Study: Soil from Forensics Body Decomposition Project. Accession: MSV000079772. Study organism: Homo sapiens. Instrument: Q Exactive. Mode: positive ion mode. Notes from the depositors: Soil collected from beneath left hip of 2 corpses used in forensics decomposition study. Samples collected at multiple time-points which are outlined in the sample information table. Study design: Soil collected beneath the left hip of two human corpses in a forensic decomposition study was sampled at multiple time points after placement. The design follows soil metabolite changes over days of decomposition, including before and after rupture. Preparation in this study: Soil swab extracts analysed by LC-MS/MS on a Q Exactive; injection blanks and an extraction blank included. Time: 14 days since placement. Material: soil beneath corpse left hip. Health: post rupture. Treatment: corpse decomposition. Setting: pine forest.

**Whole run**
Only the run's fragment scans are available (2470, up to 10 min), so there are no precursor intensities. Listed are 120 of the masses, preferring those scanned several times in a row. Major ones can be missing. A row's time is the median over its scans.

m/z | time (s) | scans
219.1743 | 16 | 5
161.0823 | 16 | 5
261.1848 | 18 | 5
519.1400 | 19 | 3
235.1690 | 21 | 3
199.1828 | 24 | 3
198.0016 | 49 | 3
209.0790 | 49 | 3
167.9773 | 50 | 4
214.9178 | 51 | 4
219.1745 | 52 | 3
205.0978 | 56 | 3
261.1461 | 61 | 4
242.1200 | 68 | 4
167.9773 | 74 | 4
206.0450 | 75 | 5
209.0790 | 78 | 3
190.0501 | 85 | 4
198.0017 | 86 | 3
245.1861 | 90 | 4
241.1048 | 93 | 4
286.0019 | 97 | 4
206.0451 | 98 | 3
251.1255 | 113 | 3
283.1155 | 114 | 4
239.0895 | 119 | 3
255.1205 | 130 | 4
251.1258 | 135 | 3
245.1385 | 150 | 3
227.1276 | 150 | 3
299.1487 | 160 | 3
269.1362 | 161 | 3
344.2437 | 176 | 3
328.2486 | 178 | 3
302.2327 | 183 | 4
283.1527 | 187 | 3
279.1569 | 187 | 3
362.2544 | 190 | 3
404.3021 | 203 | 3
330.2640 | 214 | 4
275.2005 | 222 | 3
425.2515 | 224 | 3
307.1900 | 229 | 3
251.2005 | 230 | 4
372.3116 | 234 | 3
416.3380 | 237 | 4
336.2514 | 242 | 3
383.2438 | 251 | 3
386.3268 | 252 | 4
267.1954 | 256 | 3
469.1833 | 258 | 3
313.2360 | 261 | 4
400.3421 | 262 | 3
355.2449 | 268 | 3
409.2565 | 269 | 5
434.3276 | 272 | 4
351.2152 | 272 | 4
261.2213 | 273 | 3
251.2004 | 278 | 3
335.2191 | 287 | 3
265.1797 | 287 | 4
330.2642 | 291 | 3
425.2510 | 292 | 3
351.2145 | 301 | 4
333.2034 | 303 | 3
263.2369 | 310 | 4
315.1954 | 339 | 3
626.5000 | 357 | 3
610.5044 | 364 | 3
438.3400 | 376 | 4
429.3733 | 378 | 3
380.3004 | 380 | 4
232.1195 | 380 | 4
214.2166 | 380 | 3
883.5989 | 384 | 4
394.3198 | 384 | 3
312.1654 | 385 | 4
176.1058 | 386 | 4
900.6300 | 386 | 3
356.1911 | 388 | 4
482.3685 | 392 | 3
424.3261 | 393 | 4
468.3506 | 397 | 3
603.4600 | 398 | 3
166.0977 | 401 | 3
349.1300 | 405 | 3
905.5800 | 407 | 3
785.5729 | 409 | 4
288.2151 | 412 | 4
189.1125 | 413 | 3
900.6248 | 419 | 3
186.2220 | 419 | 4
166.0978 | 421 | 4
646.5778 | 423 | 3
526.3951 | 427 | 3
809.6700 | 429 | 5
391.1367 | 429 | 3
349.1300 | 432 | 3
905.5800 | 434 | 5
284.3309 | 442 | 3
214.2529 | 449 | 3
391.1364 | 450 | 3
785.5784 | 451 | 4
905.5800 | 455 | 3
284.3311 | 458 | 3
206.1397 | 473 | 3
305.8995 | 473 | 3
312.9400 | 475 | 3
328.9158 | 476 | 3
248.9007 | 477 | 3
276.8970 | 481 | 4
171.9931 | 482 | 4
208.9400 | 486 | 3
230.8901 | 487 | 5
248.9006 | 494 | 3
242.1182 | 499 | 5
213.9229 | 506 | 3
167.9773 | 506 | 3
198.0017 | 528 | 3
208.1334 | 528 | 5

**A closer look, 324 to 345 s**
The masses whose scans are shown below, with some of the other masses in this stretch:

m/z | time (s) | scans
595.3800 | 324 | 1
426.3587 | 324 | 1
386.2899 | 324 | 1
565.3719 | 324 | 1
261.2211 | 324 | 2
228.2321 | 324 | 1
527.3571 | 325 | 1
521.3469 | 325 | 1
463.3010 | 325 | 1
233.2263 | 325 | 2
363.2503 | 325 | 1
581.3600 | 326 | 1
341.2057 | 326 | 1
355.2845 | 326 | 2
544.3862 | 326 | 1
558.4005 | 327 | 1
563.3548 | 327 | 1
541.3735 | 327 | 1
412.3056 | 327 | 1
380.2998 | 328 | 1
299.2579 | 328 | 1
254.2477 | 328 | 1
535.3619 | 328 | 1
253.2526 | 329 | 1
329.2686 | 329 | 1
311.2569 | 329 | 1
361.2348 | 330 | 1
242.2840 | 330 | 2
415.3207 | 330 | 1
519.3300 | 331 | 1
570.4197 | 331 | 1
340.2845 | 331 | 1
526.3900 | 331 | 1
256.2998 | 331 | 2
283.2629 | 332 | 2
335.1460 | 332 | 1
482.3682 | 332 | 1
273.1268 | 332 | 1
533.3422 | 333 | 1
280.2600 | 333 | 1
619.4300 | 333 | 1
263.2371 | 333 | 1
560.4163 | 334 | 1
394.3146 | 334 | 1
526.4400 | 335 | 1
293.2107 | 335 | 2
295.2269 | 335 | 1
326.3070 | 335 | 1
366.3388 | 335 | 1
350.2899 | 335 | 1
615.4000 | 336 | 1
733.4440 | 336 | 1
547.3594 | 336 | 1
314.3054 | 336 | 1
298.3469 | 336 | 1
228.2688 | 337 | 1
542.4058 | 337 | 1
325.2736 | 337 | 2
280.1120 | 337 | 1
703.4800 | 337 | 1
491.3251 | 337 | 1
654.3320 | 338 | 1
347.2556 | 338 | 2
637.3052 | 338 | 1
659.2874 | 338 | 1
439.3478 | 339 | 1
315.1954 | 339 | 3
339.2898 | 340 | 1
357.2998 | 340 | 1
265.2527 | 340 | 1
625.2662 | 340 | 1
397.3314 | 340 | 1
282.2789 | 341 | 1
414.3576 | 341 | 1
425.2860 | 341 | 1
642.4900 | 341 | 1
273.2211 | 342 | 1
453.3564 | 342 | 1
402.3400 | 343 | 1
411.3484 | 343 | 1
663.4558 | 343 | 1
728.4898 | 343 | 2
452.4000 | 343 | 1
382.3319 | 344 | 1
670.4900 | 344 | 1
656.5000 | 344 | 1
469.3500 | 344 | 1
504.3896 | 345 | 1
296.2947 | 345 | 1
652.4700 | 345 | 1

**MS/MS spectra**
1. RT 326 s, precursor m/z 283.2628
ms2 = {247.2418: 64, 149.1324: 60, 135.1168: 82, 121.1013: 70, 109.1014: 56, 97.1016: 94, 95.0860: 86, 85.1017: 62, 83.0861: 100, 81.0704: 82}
Precursor loses 2 H2O to 247.2418. Ion C18H35O2+, likely [M+H]+ of C18H34O2; structure open. Confidence 0.87. Likely class: Fatty Acyls.

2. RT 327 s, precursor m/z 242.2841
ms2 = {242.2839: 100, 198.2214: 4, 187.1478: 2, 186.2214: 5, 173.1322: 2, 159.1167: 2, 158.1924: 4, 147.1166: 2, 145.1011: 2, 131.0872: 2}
Precursor loses C4H8 to 186.2214. Composition C16H36N+; not identified further. This scan alone may not settle the call.

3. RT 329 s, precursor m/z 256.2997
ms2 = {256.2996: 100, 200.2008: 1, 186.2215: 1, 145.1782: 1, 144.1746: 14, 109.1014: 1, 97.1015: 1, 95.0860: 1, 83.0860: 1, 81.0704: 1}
Fragments: 186.2215 C12H28N+, 144.1746 C9H22N+, 97.1015 C7H13+, 83.0860 C6H11+. Composition C17H38N+; not identified further. Confidence 1.00. Likely class: Organonitrogen compounds.

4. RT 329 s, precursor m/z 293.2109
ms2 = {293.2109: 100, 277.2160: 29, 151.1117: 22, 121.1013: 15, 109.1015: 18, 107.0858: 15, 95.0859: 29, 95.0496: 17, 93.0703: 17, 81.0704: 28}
Composition C18H29O3+; not identified further. Confidence 1.00. Likely class: Fatty Acyls.

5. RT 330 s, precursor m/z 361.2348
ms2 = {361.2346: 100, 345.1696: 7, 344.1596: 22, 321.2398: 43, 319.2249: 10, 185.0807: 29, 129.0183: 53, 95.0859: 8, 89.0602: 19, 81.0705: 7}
Precursor loses C2H2O to 319.2249. Tentative composition C20H34NaO4+. This scan alone may not settle the call. Confidence 0.76.

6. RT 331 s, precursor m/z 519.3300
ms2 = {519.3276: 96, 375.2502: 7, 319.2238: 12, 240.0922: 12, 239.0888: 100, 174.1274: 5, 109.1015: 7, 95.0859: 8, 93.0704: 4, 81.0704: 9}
Fragments with one fitting formula: 109.1015 C8H13+, 95.0859 C7H11+, 81.0704 C6H9+. No formula scored well. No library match.

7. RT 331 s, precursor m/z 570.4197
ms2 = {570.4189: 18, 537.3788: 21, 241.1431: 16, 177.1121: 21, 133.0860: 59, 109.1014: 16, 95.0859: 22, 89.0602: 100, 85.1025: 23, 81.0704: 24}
Ion C28H60NO10+, likely [M+NH4]+ of C28H56O10; structure open. Confidence 0.87. Likely class: Carboxylic acids and derivatives. This scan alone may not settle the call.

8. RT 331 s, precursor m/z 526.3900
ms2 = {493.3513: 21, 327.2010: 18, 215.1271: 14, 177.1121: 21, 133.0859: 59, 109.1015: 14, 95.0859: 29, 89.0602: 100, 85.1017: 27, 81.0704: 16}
Fragments: 177.1121 C8H17O4+, 95.0859 C7H11+, 89.0602 C4H9O2+, 85.1017 C6H13+. Ion C26H56NO9+, likely [M+NH4]+ of C26H52O9; structure open. Confidence 0.75. Likely class: Carboxylic acids and derivatives.
Candidates for C26H52O9 [M+NH4]+, with the chance of each:
- CCCCCCCCCCCOCCOCCOCCOCCOCCOCCOCCOC=O (in silico) (0.14)
- not listed (0.86)

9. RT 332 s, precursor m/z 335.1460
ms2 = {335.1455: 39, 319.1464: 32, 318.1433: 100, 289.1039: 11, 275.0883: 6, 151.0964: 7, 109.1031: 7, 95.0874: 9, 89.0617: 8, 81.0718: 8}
Precursor loses C2H6O to 289.1039. Tentative composition C16H24NaO6+. The call may need more than this one scan. Confidence 0.63.

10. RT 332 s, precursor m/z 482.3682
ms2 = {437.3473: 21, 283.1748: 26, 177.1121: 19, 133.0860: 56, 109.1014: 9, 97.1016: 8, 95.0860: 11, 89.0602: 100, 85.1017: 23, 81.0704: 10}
Precursor loses CH3NO to 437.3473. Ion C24H52NO8+, likely [M+NH4]+ of C24H48O8; structure open. Confidence 0.83. Likely class: Carboxylic acids and derivatives.

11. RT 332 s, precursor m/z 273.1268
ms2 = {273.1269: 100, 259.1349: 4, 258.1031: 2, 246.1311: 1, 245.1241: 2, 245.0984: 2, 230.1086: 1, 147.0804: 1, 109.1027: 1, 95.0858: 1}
Tentative composition C20H17O+. This scan alone may not settle the call.

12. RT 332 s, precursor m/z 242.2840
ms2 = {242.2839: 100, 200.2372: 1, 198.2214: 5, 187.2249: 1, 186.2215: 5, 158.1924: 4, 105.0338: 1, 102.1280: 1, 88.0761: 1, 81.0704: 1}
Precursor loses C3H6 to 200.2372, C4H8 to 186.2215. Composition C16H36N+; not identified further. Confidence 0.98. Likely class: Organonitrogen compounds. This scan alone may not settle the call.

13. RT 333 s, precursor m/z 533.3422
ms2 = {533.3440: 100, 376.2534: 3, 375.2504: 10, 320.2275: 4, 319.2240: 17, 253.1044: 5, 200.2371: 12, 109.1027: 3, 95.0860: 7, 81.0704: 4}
Fragments with one fitting formula: 95.0860 C7H11+, 81.0704 C6H9+. No formula scored well. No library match.

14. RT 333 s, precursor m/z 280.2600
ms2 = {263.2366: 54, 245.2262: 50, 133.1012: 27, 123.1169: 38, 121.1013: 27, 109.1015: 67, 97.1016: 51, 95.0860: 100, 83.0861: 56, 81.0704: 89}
No formula scored well. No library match.

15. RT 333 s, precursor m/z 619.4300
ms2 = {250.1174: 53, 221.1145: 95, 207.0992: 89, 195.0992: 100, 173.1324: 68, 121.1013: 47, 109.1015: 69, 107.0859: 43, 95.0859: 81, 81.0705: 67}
Fragments with one fitting formula: 173.1324 C13H17+, 109.1015 C8H13+, 107.0859 C8H11+, 95.0859 C7H11+, 81.0705 C6H9+. Formula candidates: C35H59N2O7+ 0.08. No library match.

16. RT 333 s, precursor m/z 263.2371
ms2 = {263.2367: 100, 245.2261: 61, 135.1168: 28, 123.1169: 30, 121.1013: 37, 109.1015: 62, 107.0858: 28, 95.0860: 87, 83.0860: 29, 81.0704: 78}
Composition C18H31O+; not identified further. Confidence 1.00. Likely class: Fatty Acyls. Possibly formed in the source.

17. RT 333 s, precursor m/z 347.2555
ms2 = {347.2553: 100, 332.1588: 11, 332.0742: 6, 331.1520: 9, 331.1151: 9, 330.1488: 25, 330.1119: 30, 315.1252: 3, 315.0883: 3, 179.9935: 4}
Composition C20H36NaO3+; not identified further. This ion alone may not settle the call.

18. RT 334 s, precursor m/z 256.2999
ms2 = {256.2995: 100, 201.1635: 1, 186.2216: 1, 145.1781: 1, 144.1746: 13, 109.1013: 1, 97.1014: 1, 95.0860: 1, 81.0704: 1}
Fragments: 186.2216 C12H28N+, 144.1746 C9H22N+. Composition C17H38N+; not identified further. Confidence 1.00. Likely class: Organonitrogen compounds.

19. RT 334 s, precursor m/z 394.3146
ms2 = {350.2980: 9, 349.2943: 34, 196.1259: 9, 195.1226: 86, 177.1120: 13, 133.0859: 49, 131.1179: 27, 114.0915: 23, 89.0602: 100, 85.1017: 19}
Composition C20H44NO6+; not identified further. Confidence 0.98. Likely class: Carboxylic acids and derivatives.

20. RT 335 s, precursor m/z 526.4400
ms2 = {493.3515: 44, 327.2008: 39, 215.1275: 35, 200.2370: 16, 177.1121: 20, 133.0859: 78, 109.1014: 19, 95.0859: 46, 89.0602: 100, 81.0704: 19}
Fragments with one fitting formula: 109.1014 C8H13+, 95.0859 C7H11+, 89.0602 C4H9O2+, 81.0704 C6H9+. Commonly read as 89.0602 (polyethylene glycol unit), though other structures fit. No formula scored well. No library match.

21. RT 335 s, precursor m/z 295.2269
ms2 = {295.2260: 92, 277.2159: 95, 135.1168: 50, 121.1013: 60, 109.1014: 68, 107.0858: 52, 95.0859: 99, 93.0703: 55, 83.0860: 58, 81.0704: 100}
Assigned product ions: 277.2159 C18H29O2+, 109.1014 C8H13+, 95.0859 C7H11+, 81.0704 C6H9+. Composition C18H31O3+; not identified further. Confidence 1.00.

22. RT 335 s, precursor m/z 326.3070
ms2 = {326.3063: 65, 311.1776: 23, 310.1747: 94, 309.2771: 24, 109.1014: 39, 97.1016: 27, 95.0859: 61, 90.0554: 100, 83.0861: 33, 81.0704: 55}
Assigned ions: 109.1014 C8H13+, 97.1016 C7H13+, 95.0859 C7H11+, 90.0554 C3H8NO2+, 83.0861 C6H11+, 81.0704 C6H9+. Composition C20H40NO2+; not identified further. Confidence 1.00.

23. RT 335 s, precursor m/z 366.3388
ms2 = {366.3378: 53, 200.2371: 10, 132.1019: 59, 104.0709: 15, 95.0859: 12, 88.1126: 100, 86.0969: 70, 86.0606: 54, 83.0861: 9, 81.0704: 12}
Fragments with one fitting formula: 104.0709 C4H10NO2+, 88.1126 C5H14N+, 86.0969 C5H12N+, 86.0606 C4H8NO+, 81.0704 C6H9+. Commonly read as 86.0969 (leucine or isoleucine immonium), though other structures fit. Formula candidates: C23H44NO2+ 0.40. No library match.

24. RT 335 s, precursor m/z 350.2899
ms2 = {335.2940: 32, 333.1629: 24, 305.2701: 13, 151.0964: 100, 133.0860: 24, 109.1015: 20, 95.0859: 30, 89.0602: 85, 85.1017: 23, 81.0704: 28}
Precursor loses CH3NO to 305.2701. Fragments with one fitting formula: 109.1015 C8H13+, 95.0859 C7H11+, 89.0602 C4H9O2+, 85.1017 C6H13+, 81.0704 C6H9+. Commonly read as 89.0602 (polyethylene glycol unit), though other structures fit. No formula scored well. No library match.

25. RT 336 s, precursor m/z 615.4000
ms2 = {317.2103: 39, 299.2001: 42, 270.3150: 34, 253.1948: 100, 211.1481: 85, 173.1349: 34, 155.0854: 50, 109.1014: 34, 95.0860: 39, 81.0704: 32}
Fragments with one fitting formula: 155.0854 C12H11+, 109.1014 C8H13+, 95.0860 C7H11+, 81.0704 C6H9+. No formula scored well. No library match.

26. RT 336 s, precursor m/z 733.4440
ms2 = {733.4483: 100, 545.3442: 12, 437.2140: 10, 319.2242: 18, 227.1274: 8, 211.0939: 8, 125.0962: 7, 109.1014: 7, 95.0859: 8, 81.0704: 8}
Tentative composition C39H66NaO11+.

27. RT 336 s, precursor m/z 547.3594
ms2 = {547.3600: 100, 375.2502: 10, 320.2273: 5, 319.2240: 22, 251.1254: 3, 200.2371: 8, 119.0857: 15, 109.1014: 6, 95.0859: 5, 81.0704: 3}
Ion C30H52NaO7+, likely [M+Na]+ of C30H52O7; structure open. Confidence 0.93.

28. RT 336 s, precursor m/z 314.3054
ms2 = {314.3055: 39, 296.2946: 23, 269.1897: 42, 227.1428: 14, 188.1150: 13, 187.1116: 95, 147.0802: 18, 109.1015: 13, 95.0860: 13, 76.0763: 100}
Precursor loses H2O to 296.2946. Assigned ions: 296.2946 C19H38NO+, 109.1015 C8H13+, 95.0860 C7H11+, 76.0763 C3H10NO+. Tentatively the lipid FA 16:0 amide of isopropanolamine (C19H39NO2, [M+H]+).

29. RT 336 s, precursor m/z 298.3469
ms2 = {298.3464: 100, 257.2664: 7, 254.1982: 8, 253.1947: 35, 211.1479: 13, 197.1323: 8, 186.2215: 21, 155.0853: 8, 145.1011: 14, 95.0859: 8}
Composition C20H44N+; not identified further.

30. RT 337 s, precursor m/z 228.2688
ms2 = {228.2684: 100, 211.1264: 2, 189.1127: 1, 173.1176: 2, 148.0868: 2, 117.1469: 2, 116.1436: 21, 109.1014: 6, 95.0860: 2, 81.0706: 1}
Composition C15H34N+; not identified further. Confidence 0.96. Likely class: Organonitrogen compounds. This scan alone may not settle the call.

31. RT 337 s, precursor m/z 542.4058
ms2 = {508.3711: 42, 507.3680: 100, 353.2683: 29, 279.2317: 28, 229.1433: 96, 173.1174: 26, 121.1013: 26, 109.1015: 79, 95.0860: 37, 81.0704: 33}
Appears at about the same time as scan 27, and the two masses fit one molecule, C30H52O7, as [M+Na]+ there and [M+NH4]+ here. So this ion is probably C30H56NO7+.

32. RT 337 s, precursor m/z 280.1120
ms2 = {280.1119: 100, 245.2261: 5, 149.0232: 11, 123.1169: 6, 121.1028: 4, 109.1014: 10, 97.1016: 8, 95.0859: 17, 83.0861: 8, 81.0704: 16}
Fragments with one fitting formula: 109.1014 C8H13+, 97.1016 C7H13+, 95.0859 C7H11+, 83.0861 C6H11+, 81.0704 C6H9+. Formula candidates: C13H18N3O2S+ 0.37. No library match.

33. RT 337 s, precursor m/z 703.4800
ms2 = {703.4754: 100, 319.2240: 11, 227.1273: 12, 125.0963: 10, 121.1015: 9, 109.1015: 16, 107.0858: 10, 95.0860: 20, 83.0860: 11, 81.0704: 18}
Fragments with one fitting formula: 109.1015 C8H13+, 107.0858 C8H11+, 95.0860 C7H11+, 83.0860 C6H11+, 81.0704 C6H9+. Formula candidates: C41H67O9+ 0.30. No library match.

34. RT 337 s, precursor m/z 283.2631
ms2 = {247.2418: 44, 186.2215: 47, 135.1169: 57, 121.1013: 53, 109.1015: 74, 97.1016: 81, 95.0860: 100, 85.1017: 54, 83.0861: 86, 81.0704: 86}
Tentative: FA 18:1 (C18H34O2, [M+H]+). (fatty acid)

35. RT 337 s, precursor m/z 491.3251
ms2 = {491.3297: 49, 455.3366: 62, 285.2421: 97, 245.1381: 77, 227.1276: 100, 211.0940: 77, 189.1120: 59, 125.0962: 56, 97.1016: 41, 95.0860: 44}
Fragments with one fitting formula: 97.1016 C7H13+, 95.0860 C7H11+. No formula scored well. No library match.

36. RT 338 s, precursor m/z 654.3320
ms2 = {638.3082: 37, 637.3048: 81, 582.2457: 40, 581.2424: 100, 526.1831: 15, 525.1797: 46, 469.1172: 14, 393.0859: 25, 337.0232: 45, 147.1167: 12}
Precursor loses NH3 to 637.3048. Tentatively CC(C)(C)c1ccc(OP2(=O)OCC3(CO2)COP(=O)(Oc2ccc(C(C)(C)C)cc2C(C)(C)C)OC3)c(C(C)(C)C)c1 (C33H50O8P2, [M+NH4]+). Confidence 0.64.
Candidates for C33H50O8P2 [M+NH4]+, with the chance of each:
- CC(C)(C)c1ccc(OP2(=O)OCC3(CO2)COP(=O)(Oc2ccc(C(C)(C)C)cc2C(C)(C)C)OC3)c(C(C)(C)C)c1 (0.64)
- not listed (0.36)

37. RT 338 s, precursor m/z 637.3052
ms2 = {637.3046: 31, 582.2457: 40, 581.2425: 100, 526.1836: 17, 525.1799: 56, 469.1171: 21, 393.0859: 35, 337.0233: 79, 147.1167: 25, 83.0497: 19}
Appears at about the same time as scan 36, and the two masses fit one molecule, C33H50O8P2, as [M+NH4]+ there and [M+H]+ here. The ion is then C33H51O8P2+.

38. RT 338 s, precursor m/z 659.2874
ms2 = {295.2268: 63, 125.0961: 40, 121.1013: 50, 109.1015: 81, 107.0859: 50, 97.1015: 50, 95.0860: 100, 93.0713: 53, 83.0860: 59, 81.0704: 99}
Appears at about the same time as scan 36, and the two masses fit one molecule, C33H50O8P2, as [M+NH4]+ there and [M+Na]+ here. Tentatively CC(C)(C)c1ccc(OP2(=O)OCC3(CO2)COP(=O)(Oc2ccc(C(C)(C)C)cc2C(C)(C)C)OC3)c(C(C)(C)C)c1 (C33H50O8P2, [M+Na]+). This ion alone may not settle the call. Confidence 0.60.

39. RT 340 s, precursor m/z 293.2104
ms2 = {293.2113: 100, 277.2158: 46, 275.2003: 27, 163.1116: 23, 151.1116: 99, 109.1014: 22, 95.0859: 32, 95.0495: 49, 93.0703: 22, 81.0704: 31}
Composition C18H29O3+; not identified further. Confidence 1.00.

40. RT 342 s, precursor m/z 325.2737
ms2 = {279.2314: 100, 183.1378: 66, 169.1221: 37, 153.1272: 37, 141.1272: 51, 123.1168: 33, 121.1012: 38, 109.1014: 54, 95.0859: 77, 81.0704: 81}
Precursor loses C2H6O to 279.2314. Ion C20H37O3+, likely [M+H]+ of C20H36O3; structure open. Confidence 0.85. Likely class: Fatty Acyls.

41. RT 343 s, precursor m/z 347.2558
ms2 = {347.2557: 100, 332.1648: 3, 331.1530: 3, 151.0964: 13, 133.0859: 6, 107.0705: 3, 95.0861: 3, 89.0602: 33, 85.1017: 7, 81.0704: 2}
Elutes with scan 40, and the two masses fit one molecule, C20H36O3, as [M+H]+ there and [M+Na]+ here. Tentatively the lipid FA 18:2;O ethyl ester (C20H36O3, [M+Na]+). This ion alone may not settle the call. Confidence 0.51.

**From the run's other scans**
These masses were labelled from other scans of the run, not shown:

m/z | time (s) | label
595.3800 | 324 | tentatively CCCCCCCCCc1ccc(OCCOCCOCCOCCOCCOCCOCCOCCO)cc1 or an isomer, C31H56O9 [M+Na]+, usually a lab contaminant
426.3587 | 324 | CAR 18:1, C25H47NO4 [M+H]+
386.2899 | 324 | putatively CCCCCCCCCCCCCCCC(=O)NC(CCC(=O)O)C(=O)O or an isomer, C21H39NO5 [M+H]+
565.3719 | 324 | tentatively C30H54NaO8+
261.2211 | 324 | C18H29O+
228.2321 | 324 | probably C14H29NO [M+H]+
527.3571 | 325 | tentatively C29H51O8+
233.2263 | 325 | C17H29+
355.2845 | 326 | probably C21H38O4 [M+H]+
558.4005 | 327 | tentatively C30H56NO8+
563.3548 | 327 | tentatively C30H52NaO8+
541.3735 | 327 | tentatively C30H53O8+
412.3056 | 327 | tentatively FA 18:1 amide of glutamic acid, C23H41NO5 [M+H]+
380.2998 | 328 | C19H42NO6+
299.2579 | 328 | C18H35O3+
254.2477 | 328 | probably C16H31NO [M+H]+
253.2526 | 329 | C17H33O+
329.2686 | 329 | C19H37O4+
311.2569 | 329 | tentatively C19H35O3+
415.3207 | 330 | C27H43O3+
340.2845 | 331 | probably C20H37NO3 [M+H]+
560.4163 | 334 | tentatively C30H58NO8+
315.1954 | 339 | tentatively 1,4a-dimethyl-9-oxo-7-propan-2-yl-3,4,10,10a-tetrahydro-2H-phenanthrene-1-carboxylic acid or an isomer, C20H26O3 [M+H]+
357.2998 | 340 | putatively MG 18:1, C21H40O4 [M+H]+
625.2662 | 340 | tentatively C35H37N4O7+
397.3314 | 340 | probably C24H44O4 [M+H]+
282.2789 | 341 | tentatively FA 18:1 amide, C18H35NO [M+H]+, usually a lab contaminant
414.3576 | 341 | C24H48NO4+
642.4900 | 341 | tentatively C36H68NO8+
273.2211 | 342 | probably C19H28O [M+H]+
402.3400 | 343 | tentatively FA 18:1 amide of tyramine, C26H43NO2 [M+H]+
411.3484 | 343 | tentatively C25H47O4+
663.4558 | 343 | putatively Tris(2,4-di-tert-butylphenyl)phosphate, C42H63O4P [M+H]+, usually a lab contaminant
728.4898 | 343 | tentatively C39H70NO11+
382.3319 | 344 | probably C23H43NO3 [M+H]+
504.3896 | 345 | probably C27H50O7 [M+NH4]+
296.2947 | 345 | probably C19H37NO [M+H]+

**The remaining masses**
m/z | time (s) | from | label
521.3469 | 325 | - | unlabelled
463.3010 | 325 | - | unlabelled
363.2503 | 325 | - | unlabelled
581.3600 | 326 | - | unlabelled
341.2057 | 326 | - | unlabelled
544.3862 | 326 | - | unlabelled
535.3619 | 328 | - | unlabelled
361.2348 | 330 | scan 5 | tentatively C20H34NaO4+
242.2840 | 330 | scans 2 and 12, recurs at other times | probably C16H36N+ (perhaps background, or a peak's tail)
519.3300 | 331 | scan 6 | unlabelled
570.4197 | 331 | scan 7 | probably C28H56O10 [M+NH4]+
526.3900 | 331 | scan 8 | probably C26H52O9 [M+NH4]+
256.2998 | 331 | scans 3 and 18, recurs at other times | C17H38N+ (perhaps background, or a peak's tail)
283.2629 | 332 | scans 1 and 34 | tentatively FA 18:1 or an isomer, C18H34O2 [M+H]+
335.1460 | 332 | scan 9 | tentatively C16H24NaO6+
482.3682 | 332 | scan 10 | probably C24H48O8 [M+NH4]+
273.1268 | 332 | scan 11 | tentatively C20H17O+
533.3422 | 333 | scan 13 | unlabelled
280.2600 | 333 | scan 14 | unlabelled
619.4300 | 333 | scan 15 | unlabelled
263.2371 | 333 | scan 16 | C18H31O+
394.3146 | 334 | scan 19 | C20H44NO6+
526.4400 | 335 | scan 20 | unlabelled
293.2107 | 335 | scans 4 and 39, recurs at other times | C18H29O3+ (perhaps background, or a peak's tail)
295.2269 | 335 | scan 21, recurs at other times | C18H31O3+ (perhaps background, or a peak's tail)
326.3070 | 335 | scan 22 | C20H40NO2+
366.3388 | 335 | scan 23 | unlabelled
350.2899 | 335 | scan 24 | unlabelled
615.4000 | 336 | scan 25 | unlabelled
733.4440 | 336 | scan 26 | tentatively C39H66NaO11+
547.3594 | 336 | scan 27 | probably C30H52O7 [M+Na]+
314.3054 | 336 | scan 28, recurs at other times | tentatively FA 16:0 amide of isopropanolamine, C19H39NO2 [M+H]+ (perhaps background, or a peak's tail)
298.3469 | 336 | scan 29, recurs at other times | probably C20H44N+ (perhaps background, or a peak's tail)
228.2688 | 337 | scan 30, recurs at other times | probably C15H34N+ (perhaps background, or a peak's tail)
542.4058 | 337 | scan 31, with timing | probably [M+NH4]+ of the molecule that gives 547.3594 (C30H52O7)
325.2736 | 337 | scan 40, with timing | probably [M+H]+ of the molecule that gives 347.2556 (tentatively FA 18:2;O ethyl ester)
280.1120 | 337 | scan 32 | unlabelled
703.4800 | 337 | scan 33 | unlabelled
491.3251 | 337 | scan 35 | unlabelled
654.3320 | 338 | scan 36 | tentatively CC(C)(C)c1ccc(OP2(=O)OCC3(CO2)COP(=O)(Oc2ccc(C(C)(C)C)cc2C(C)(C)C)OC3)c(C(C)(C)C)c1, C33H50O8P2 [M+NH4]+, usually a lab contaminant
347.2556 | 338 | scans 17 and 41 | tentatively FA 18:2;O ethyl ester, C20H36O3 [M+Na]+
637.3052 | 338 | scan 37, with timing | probably [M+H]+ of the molecule that gives 654.3320 (C33H50O8P2), usually a lab contaminant
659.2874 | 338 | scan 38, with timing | probably [M+Na]+ of the molecule that gives 654.3320 (C33H50O8P2), usually a lab contaminant
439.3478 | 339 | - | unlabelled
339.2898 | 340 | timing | probably [M+H-H2O]+ of the molecule that gives 357.2998 (putatively MG 18:1)
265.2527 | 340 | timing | probably [M+H-NH3]+ of the molecule that gives 282.2789 (tentatively FA 18:1 amide), usually a lab contaminant
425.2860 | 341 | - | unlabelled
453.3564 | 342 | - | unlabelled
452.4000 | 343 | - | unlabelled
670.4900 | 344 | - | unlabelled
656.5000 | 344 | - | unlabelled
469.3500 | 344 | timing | probably [M+H-H2O]+ of the molecule that gives 504.3896 (C27H50O7)
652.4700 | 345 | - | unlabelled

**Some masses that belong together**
- At 336 s, 2 masses probably come from one molecule, C30H52O7: 547.3594 [M+Na]+ and 542.4058 [M+NH4]+.
- At 338 s, 3 masses probably come from one molecule, tentatively CC(C)(C)c1ccc(OP2(=O)OCC3(CO2)COP(=O)(Oc2ccc(C(C)(C)C)cc2C(C)(C)C)OC3)c(C(C)(C)C)c1 (C33H50O8P2), usually a lab contaminant: 654.3320 [M+NH4]+, 637.3052 [M+H]+ and 659.2874 [M+Na]+.
- At 338 s, 2 masses probably come from one molecule, tentatively FA 18:2;O ethyl ester (C20H36O3): 347.2556 [M+Na]+ and 325.2736 [M+H]+.
- At 340 s, 2 masses probably come from one molecule, putatively MG 18:1 (C21H40O4): 357.2998 [M+H]+ and 339.2898 [M+H-H2O]+.
- At 341 s, 2 masses probably come from one molecule, tentatively FA 18:1 amide (C18H35NO), usually a lab contaminant: 282.2789 [M+H]+ and 265.2527 [M+H-NH3]+.
- At 345 s, 2 masses probably come from one molecule, C27H50O7: 504.3896 [M+NH4]+ and 469.3500 [M+H-H2O]+.